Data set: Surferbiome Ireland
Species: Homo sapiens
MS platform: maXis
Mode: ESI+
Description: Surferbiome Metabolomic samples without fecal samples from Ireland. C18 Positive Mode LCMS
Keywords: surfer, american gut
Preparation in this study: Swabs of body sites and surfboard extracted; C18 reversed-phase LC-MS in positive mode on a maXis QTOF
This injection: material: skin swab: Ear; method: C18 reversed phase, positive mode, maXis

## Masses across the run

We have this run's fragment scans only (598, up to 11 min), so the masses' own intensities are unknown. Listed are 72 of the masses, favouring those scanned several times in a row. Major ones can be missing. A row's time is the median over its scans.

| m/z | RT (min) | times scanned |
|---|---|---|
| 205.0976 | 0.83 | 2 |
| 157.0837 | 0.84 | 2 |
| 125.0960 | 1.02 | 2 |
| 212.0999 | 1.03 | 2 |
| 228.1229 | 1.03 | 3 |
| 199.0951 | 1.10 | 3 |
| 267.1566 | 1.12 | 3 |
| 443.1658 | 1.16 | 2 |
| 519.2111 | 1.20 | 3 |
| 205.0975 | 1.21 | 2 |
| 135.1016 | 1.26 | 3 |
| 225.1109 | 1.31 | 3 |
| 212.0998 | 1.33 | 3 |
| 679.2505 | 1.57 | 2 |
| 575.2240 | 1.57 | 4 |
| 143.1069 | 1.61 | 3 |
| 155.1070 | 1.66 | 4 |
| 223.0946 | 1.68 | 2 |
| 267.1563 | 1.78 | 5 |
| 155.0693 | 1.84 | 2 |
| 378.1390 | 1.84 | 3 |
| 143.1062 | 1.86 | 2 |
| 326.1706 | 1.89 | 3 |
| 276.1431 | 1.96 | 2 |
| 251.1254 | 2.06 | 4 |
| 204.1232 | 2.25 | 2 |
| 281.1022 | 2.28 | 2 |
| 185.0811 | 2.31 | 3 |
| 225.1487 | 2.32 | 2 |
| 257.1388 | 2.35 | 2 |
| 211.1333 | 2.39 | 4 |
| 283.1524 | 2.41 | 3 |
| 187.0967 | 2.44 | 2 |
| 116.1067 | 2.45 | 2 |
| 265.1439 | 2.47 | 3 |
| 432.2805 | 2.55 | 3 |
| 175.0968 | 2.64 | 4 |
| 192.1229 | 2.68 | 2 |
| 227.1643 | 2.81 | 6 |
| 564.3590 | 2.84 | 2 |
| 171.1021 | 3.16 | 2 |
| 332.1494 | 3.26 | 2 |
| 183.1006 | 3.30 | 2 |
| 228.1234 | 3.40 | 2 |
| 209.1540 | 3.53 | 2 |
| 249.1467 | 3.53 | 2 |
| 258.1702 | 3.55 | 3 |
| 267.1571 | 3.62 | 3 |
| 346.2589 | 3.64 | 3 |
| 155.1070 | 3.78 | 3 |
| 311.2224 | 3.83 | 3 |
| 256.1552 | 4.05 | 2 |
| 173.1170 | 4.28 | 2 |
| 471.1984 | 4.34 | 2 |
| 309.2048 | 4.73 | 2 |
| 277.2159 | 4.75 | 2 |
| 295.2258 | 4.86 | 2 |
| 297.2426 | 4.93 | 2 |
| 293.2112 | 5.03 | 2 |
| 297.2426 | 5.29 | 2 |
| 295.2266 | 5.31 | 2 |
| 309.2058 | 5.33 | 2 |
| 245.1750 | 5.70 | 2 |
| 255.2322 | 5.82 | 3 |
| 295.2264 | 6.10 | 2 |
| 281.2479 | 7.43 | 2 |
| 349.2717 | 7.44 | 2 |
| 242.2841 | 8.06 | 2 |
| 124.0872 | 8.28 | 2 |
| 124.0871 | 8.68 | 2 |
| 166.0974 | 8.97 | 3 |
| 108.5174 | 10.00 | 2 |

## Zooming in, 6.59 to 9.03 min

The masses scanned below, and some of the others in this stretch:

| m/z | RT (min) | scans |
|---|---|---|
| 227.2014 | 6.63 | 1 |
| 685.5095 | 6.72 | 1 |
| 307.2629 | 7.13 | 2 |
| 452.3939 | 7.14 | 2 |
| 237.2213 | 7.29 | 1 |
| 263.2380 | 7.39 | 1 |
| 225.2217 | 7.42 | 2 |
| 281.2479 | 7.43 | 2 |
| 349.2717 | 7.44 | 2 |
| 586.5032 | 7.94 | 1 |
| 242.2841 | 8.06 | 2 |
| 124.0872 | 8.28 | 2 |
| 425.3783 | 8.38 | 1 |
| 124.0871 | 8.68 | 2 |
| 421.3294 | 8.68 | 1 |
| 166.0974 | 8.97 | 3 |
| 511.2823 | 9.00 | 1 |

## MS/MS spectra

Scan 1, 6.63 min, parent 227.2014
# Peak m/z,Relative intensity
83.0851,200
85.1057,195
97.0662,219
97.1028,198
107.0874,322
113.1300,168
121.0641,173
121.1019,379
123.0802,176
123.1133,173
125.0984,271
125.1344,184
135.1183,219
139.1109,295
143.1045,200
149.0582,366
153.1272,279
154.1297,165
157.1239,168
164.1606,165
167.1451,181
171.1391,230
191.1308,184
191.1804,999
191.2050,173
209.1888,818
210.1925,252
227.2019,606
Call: Ion formula C14H27O2+; adduct and structure open. Some main peaks are unassigned, so the spectrum may be mixed.

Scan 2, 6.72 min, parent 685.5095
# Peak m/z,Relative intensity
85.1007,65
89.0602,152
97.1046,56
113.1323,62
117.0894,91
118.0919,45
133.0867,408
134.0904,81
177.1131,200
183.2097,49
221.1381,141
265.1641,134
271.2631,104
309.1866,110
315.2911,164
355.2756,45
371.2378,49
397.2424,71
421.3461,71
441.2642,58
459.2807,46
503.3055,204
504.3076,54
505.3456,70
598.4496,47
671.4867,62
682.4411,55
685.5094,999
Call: Best ion formula, uncertain: C35H73O12+.
Annotated peaks: m/z 85.1007 C6H13+; m/z 89.0602 C4H9O2+; m/z 113.1323 C8H17+; m/z 133.0867 C6H13O3+; m/z 177.1131 C8H17O4+; m/z 183.2097 C13H27+; m/z 221.1381 C10H21O5+; m/z 265.1641 C12H25O6+; m/z 271.2631 C17H35O2+; m/z 309.1866 C21H25O2+; m/z 315.2911 C19H39O3+; m/z 397.2424 C18H37O9+; m/z 459.2807 C20H43O11+; m/z 503.3055 C22H47O12+; m/z 685.5094 precursor
Possible structures for C35H72O12 [M+H]+ (probability): CCCCCCCCCCCCCOCCOCCOCCOCCOCCOCCOCCOCCOCCOCCOCCO (19%); CC(C)CCCCCCCCCCOCCOCCOCCOCCOCCOCCOCCOCCOCCOCCOCCO (3%); not listed (78%)

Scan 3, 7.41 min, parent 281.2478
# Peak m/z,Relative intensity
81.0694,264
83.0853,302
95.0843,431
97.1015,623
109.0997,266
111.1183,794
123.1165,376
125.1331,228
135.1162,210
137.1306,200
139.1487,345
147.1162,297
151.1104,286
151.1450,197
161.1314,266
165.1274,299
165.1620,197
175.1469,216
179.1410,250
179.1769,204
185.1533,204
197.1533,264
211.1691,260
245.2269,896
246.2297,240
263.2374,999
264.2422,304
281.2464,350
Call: Ion formula C18H33O2+; adduct and structure open.
Annotated peaks: m/z 81.0694 C6H9+; m/z 83.0853 C6H11+; m/z 97.1015 C7H13+; m/z 123.1165 C9H15+; m/z 125.1331 C9H17+; m/z 135.1162 C10H15+; m/z 139.1487 C10H19+; m/z 147.1162 C11H15+; m/z 165.1274 C11H17O+; m/z 185.1533 C11H21O2+ (C7H12 lost); m/z 197.1533 C12H21O2+ (C6H12 lost); m/z 211.1691 C13H23O2+ (C5H10 lost); m/z 245.2269 C18H29+ (2 H2O lost); m/z 263.2374 C18H31O+ (H2O lost); m/z 281.2464 precursor

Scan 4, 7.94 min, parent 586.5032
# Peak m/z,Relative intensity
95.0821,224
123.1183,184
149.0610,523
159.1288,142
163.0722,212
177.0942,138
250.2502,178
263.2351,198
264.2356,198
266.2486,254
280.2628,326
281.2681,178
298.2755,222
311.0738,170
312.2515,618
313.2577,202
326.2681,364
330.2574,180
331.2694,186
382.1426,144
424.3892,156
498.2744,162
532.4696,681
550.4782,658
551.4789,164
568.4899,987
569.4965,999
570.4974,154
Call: Losses from the precursor: H2O to 568.4899, 3 H2O to 532.4696. Formula: undetermined. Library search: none.

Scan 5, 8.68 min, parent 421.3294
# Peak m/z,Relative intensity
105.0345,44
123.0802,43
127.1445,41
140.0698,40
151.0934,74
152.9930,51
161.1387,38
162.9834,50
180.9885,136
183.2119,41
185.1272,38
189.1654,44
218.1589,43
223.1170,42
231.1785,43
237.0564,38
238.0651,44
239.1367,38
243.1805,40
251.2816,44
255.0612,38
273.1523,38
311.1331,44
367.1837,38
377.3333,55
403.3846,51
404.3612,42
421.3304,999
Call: Fragments with one fitting formula: 161.1387 C6H17N4O+. Formula: undetermined. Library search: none.

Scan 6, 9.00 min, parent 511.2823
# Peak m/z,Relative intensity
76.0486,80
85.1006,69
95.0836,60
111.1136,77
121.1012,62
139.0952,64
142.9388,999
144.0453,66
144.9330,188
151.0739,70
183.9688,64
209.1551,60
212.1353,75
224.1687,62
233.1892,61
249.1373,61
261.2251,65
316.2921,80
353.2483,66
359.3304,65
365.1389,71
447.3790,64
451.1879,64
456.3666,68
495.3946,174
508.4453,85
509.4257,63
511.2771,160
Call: Fragments with one fitting formula: 121.1012 C9H13+, 85.1006 C6H13+. Formula: undetermined. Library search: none.

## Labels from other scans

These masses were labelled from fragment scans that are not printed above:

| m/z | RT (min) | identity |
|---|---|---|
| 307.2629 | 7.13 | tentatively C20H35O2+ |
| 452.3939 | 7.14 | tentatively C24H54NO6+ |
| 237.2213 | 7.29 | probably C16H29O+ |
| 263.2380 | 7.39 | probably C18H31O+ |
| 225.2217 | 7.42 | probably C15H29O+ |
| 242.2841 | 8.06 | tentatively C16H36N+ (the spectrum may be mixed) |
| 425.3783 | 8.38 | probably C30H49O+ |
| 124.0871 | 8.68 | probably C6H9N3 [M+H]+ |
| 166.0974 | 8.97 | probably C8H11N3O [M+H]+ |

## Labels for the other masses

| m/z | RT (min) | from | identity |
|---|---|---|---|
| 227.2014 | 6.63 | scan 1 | probably C14H27O2+ (the spectrum may be mixed) |
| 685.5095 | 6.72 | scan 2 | tentatively C35H73O12+ |
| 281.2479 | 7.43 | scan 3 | C18H33O2+ |
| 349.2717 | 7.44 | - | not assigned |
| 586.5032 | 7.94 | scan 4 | not assigned |
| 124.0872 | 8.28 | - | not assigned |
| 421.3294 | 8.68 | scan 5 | not assigned |
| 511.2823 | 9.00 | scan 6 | not assigned |